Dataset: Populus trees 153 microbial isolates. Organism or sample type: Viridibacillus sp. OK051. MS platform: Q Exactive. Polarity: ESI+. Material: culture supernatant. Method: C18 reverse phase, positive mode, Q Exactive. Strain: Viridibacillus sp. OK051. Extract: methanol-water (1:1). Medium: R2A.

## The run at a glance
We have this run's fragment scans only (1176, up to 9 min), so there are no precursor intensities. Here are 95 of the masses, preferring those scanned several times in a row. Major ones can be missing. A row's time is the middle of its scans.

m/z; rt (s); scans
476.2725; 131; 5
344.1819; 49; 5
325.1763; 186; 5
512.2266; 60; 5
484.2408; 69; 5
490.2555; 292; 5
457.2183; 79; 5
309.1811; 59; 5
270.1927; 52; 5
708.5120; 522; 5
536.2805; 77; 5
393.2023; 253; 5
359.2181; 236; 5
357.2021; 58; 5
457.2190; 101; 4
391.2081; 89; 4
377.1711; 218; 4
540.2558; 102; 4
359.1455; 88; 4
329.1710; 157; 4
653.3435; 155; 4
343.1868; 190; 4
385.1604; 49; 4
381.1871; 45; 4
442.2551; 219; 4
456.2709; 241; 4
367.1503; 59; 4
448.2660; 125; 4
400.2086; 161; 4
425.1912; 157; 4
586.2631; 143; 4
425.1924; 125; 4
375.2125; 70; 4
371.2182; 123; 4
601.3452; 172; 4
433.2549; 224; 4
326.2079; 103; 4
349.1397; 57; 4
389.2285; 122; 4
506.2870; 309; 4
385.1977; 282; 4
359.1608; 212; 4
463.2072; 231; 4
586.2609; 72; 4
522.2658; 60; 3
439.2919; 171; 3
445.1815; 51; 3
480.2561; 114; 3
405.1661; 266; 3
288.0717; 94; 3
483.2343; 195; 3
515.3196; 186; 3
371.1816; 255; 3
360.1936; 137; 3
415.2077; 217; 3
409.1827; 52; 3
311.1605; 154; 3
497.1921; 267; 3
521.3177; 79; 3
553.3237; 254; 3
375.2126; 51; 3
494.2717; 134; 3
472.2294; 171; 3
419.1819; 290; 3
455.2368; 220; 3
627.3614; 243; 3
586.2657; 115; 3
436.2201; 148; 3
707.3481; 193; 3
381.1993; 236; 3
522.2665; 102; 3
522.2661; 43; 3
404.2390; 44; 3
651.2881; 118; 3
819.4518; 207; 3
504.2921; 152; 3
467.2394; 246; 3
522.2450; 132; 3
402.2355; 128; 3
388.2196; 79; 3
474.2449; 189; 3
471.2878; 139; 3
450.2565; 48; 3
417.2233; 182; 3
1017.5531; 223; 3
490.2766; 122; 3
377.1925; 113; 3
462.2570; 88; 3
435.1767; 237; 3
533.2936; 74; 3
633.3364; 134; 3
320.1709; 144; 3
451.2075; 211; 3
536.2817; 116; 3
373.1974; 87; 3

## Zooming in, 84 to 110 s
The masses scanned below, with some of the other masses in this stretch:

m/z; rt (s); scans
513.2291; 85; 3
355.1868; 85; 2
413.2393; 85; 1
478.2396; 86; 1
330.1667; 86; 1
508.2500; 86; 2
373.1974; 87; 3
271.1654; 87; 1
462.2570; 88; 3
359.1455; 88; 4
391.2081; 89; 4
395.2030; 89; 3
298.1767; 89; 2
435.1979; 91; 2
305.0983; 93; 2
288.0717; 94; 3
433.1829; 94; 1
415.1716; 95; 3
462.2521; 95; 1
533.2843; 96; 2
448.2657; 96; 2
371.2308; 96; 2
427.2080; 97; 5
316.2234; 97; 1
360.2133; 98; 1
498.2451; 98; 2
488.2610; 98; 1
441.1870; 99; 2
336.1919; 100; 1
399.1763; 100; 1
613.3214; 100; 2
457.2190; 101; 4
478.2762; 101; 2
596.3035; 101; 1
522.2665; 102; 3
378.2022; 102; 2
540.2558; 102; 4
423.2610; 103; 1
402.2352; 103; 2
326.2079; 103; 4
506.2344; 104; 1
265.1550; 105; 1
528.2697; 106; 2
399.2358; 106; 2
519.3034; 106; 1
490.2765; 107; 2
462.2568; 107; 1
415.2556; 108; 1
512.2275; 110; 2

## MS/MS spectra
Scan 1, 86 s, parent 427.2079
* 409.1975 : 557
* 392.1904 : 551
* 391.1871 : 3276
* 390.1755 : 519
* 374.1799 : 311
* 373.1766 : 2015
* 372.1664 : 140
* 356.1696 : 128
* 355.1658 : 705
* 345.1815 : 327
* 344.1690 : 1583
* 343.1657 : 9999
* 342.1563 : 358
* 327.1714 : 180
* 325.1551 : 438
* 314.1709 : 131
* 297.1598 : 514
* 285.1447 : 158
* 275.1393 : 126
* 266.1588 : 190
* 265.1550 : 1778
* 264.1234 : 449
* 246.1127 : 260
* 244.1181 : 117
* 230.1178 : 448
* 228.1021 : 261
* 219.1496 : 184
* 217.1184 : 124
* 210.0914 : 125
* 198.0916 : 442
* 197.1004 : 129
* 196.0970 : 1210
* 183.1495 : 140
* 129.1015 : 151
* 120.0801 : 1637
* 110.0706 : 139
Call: C20H31N2O8+; most likely C20H30N2O8 as [M+H]+. No structure assigned. Estimated probability 0.95.

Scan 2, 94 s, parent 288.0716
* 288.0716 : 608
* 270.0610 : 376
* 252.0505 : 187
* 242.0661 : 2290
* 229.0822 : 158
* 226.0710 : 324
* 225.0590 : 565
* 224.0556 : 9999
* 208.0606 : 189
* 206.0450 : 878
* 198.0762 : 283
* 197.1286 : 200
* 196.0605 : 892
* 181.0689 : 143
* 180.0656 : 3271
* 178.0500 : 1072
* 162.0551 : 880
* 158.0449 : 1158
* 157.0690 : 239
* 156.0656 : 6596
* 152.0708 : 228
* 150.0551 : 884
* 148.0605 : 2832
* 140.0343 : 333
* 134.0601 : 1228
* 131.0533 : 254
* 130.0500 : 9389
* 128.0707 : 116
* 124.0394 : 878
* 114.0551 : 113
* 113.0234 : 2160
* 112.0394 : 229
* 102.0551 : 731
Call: Ion formula C11H14NO8+; adduct and structure open. Estimated probability 1.00.

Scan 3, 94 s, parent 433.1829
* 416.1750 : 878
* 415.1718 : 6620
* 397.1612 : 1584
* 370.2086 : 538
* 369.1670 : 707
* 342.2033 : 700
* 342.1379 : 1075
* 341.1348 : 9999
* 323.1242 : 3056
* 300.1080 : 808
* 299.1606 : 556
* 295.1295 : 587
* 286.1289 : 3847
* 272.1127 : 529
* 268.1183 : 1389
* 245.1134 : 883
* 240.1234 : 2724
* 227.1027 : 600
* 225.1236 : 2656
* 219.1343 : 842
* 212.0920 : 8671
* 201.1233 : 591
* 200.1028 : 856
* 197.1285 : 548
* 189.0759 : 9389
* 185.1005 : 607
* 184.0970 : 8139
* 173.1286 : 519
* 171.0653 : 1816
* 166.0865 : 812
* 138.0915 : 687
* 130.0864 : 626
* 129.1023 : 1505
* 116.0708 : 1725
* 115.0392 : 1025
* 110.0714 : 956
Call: C18H29N2O10+; most likely C18H28N2O10 as [M+H]+. No structure assigned. Estimated probability 1.00.

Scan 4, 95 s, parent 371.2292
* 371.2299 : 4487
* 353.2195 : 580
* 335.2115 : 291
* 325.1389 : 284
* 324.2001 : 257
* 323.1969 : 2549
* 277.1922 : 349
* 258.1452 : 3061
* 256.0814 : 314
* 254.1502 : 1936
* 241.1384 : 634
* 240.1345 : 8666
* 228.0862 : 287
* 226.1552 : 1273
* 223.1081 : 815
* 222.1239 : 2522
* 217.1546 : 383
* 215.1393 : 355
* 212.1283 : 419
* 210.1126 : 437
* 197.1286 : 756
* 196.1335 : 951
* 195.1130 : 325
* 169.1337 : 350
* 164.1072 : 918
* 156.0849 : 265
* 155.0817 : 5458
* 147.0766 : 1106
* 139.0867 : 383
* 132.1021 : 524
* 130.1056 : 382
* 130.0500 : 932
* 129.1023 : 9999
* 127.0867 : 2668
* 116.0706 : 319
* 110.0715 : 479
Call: C17H31N4O5+; most likely C17H30N4O5 as [M+H]+. No structure assigned. Estimated probability 0.95.

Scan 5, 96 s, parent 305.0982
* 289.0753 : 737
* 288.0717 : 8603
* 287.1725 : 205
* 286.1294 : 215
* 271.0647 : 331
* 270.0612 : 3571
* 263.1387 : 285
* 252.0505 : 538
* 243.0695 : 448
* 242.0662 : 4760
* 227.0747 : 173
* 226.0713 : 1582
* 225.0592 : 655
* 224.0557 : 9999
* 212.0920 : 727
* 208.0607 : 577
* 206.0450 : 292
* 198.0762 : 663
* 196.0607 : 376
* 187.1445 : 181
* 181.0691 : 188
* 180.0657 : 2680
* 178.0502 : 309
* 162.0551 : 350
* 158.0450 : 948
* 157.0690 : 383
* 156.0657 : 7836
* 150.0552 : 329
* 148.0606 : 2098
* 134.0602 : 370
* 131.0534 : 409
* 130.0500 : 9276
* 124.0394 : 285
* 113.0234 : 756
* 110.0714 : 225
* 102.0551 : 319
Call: C11H17N2O8+; most likely C11H13NO8 as [M+NH4]+. No structure assigned. Estimated probability 0.94.

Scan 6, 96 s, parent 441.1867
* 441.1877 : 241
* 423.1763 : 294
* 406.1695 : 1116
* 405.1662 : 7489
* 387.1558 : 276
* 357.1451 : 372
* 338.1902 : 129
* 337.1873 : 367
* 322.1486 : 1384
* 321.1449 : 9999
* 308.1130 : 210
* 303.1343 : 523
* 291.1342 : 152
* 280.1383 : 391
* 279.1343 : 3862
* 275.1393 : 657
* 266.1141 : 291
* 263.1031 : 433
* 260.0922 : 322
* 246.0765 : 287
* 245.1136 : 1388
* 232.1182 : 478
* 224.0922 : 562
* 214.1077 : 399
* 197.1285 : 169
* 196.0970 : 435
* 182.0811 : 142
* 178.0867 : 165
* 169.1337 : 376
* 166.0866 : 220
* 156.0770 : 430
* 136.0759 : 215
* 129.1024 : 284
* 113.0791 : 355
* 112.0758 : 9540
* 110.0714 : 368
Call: C20H29N2O9+; most likely C20H28N2O9 as [M+H]+. No structure assigned. Estimated probability 0.97.

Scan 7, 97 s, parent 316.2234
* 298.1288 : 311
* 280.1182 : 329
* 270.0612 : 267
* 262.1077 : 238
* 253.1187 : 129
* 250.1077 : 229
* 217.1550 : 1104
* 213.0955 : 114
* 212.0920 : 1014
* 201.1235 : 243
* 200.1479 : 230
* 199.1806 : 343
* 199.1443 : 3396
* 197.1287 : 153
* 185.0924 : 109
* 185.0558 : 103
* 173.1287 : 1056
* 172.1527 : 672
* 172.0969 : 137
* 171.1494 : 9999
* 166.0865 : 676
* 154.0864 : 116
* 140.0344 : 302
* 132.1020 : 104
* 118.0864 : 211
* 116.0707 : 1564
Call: C15H30N3O4+; most likely C15H29N3O4 as [M+H]+. No structure assigned. Estimated probability 0.98.
Candidates for C15H29N3O4 [M+H]+, with the chance of each: CC(C)C(N)C(=O)NC(C(=O)NC(C(=O)O)C(C)C)C(C)C (0.46); something else (0.54)

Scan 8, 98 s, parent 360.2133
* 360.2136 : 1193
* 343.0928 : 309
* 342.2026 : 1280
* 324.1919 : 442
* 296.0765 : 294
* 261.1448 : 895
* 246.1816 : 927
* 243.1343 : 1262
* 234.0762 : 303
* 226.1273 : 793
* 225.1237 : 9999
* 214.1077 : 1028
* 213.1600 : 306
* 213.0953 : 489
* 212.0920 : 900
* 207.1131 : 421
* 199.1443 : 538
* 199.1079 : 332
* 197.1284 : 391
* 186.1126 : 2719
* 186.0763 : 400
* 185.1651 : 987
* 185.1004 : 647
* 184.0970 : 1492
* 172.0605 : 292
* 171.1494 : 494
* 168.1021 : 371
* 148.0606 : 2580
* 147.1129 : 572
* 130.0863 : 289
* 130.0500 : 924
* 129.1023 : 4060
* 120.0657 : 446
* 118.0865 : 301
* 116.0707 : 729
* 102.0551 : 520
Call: C16H30N3O6+; most likely C16H29N3O6 as [M+H]+. No structure assigned. Estimated probability 0.99.

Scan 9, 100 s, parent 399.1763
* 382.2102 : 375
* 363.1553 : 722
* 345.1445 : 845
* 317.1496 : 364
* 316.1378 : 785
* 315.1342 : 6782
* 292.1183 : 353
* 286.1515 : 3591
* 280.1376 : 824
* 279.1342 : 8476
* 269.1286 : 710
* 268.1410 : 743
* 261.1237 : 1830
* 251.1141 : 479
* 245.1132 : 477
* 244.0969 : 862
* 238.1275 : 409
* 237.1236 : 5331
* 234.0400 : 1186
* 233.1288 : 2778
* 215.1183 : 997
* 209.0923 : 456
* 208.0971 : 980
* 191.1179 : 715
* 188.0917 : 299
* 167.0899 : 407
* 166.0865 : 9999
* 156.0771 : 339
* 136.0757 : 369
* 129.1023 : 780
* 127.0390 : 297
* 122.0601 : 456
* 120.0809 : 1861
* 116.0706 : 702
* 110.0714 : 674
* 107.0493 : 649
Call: C18H27N2O8+; most likely C18H26N2O8 as [M+H]+. No structure assigned. Estimated probability 0.99.

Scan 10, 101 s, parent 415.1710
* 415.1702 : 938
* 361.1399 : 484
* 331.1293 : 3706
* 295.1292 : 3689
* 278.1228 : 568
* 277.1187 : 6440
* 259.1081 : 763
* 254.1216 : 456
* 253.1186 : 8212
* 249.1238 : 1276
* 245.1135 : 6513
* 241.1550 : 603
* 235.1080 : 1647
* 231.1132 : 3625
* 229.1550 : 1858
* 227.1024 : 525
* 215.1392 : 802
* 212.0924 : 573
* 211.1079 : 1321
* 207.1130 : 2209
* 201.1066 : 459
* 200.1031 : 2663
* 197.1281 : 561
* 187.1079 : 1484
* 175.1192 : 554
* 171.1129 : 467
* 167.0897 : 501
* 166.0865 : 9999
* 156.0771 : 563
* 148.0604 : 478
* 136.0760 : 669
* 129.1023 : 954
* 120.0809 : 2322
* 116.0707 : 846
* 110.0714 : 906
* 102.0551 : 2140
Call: C18H27N2O9+; most likely C18H26N2O9 as [M+H]+. No structure assigned. Estimated probability 0.97. Likely class: Carboxylic acids and derivatives.

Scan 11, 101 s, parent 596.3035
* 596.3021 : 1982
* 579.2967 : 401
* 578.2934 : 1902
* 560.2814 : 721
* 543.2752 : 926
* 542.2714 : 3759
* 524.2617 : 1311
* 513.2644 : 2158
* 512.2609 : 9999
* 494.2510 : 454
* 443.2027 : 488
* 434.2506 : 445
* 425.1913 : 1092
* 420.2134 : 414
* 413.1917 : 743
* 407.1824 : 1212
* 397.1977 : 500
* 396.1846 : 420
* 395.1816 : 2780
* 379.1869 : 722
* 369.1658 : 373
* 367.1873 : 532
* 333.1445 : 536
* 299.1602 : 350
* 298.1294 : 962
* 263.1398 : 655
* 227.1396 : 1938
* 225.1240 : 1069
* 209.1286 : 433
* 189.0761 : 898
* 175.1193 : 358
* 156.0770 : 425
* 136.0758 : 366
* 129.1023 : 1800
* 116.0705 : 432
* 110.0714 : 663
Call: Neutral losses: H2O to 578.2934, 3 H2O to 542.2714. Small ions: 129.1023 C6H13N2O+, 110.0714 C5H8N3+. No formula scored well. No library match.

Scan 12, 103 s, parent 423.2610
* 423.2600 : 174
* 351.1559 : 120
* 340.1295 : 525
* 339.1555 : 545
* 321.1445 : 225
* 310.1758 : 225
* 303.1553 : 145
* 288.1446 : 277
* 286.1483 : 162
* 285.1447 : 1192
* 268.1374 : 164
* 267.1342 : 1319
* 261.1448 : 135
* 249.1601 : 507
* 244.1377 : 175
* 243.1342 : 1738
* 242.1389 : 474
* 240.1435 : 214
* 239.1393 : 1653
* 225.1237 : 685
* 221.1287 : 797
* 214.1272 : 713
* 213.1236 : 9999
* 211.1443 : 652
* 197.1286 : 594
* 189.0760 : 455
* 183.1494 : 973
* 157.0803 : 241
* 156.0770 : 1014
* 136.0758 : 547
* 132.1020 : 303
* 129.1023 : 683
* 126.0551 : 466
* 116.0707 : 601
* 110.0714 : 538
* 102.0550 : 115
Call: C21H35N4O5+; most likely C21H34N4O5 as [M+H]+. No structure assigned. Estimated probability 1.00.

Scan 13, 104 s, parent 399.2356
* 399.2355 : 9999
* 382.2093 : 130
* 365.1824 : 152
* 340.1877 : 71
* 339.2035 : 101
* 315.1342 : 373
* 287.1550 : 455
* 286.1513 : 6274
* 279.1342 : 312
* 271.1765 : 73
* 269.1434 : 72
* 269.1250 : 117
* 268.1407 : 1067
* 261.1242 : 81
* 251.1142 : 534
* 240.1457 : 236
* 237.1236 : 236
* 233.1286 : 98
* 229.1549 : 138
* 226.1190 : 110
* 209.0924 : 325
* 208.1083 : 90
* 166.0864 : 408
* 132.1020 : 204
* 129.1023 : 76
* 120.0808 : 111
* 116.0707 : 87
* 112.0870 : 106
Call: C17H31N6O5+; most likely C17H30N6O5 as [M+H]+. No structure assigned. Estimated probability 0.96.

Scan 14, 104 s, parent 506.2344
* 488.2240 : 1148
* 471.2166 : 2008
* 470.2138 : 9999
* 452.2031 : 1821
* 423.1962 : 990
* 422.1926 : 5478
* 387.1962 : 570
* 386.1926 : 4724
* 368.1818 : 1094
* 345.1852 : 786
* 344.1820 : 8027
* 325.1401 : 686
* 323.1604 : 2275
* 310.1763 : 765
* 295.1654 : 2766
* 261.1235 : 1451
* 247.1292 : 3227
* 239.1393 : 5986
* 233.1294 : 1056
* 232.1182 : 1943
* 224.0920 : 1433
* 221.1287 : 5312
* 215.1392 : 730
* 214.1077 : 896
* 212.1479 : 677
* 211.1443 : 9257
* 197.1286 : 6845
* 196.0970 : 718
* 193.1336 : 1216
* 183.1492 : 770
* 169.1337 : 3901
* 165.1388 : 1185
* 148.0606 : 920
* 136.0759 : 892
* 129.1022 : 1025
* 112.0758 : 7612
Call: C21H36N3O11+; most likely C21H35N3O11 as [M+H]+. No structure assigned. Estimated probability 0.90.

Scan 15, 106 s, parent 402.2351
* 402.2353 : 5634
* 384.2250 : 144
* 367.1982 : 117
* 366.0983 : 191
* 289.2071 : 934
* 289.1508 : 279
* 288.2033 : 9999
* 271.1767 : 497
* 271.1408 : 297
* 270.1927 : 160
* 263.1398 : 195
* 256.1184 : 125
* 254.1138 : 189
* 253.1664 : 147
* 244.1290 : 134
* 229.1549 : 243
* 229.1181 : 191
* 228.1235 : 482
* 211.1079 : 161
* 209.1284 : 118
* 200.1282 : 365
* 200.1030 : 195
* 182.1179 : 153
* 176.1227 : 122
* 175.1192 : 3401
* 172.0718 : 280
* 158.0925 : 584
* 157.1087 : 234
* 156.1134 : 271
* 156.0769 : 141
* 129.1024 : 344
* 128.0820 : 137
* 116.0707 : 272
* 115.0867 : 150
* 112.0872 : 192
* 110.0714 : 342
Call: C17H32N5O6+ fits the precursor's mass; [M+H]+ of C17H31N5O6. Structure not assigned.

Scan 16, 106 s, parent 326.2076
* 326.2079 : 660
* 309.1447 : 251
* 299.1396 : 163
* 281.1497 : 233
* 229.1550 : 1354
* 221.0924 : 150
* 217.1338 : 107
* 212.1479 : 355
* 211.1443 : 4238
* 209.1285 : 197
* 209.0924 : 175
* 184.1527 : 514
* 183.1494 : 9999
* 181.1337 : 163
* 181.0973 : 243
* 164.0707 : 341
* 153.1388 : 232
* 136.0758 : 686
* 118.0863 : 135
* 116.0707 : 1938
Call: C16H28N3O4+; most likely C16H27N3O4 as [M+H]+. No structure assigned. Estimated probability 0.97.
Candidates for C16H27N3O4 [M+H]+, with the chance of each: Pro-Ile-Pro, CCC(C)C(NC(=O)C1CCCN1)C(=O)N1CCCC1C(=O)O (0.39); Pro-Leu-Pro, CC(C)CC(NC(=O)C1CCCN1)C(=O)N1CCCC1C(=O)O (0.14); something else (0.47)

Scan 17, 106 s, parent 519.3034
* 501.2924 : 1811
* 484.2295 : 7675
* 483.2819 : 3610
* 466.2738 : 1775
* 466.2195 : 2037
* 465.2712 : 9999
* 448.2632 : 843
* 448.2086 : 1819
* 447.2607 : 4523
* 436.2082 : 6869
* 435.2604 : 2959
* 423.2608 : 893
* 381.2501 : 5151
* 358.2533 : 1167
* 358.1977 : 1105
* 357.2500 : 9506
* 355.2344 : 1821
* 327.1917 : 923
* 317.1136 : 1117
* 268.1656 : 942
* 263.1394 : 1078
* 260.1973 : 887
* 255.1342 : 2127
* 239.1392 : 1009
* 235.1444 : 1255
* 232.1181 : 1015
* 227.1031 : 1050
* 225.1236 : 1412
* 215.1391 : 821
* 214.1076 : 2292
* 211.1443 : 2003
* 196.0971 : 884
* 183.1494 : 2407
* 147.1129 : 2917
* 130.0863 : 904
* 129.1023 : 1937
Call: C23H43N4O9+; most likely C23H42N4O9 as [M+H]+. No structure assigned. Estimated probability 0.91.

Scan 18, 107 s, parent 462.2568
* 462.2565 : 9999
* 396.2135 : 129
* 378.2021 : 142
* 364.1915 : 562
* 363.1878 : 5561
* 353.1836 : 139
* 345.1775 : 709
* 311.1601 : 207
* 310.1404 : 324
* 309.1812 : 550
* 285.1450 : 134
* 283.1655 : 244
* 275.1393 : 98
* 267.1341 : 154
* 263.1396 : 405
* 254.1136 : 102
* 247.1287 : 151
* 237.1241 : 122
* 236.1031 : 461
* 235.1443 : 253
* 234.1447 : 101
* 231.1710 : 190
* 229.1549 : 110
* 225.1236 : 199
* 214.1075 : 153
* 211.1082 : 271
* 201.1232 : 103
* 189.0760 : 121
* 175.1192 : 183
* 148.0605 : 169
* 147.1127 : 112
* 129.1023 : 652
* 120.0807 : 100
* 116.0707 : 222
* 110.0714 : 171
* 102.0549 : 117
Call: Small ions: 129.1023 C6H13N2O+. Tentative formulas, best first: C19H36N5O8+ 0.10. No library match.

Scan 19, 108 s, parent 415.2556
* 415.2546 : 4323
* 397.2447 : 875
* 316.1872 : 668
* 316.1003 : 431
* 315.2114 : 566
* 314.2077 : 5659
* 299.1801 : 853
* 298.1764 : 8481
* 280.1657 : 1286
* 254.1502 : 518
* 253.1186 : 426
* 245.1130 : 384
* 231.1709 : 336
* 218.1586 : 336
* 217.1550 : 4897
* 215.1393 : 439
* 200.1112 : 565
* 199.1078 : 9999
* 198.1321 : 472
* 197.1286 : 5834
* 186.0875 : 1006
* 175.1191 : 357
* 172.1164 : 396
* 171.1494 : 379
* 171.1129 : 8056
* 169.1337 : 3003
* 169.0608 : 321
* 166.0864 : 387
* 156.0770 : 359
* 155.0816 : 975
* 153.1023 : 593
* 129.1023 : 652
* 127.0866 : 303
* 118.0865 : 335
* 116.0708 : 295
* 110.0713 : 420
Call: C19H35N4O6+; most likely C19H34N4O6 as [M+H]+. No structure assigned. Estimated probability 0.98.
Candidates for C19H34N4O6 [M+H]+, with the chance of each: CC(C)C(NC(=O)C(NC(=O)C1CCCN1C(=O)C(N)C(C)O)C(C)C)C(=O)O (in silico) (0.18); something else (0.82)

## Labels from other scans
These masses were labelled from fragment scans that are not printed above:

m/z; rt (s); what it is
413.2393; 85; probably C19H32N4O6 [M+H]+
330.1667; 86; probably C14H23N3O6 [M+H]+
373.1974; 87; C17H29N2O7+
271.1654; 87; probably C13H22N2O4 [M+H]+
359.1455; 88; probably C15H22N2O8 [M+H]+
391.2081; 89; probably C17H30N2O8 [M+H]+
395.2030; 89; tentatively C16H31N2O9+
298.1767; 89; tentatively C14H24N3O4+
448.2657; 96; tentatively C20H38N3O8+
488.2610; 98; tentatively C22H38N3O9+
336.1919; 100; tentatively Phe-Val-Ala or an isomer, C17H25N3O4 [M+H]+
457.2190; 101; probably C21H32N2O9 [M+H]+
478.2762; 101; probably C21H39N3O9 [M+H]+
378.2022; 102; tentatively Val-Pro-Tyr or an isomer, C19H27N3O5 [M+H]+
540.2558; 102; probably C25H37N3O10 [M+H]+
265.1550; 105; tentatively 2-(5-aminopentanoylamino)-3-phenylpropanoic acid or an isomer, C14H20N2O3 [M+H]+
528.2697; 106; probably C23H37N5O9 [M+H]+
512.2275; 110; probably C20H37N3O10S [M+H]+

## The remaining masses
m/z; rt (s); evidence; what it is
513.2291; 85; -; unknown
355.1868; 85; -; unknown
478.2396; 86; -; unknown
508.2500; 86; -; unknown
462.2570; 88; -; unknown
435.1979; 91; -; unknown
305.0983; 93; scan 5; probably C11H13NO8 [M+NH4]+
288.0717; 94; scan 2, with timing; probably [M+H]+ of the molecule that gives 305.0983 (C11H13NO8)
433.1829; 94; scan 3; probably C18H28N2O10 [M+H]+
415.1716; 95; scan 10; probably C18H26N2O9 [M+H]+
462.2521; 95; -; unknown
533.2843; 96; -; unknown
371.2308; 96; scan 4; probably C17H30N4O5 [M+H]+
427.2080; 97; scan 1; probably C20H30N2O8 [M+H]+
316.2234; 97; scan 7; probably C15H29N3O4 [M+H]+
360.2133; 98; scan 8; probably C16H29N3O6 [M+H]+
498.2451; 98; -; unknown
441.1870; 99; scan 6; probably C20H28N2O9 [M+H]+
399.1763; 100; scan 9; probably C18H26N2O8 [M+H]+
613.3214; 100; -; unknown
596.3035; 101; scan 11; unknown
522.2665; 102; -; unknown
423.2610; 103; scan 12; probably C21H34N4O5 [M+H]+
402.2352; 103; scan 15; probably C17H31N5O6 [M+H]+
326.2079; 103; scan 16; probably C16H27N3O4 [M+H]+
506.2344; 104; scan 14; probably C21H35N3O11 [M+H]+
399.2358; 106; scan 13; probably C17H30N6O5 [M+H]+
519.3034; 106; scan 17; probably C23H42N4O9 [M+H]+
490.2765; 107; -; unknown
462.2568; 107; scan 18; unknown
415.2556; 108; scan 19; probably C19H34N4O6 [M+H]+

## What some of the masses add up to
- At 93 s, 2 masses probably come from one molecule, C11H13NO8: 305.0983 [M+NH4]+ and 288.0717 [M+H]+.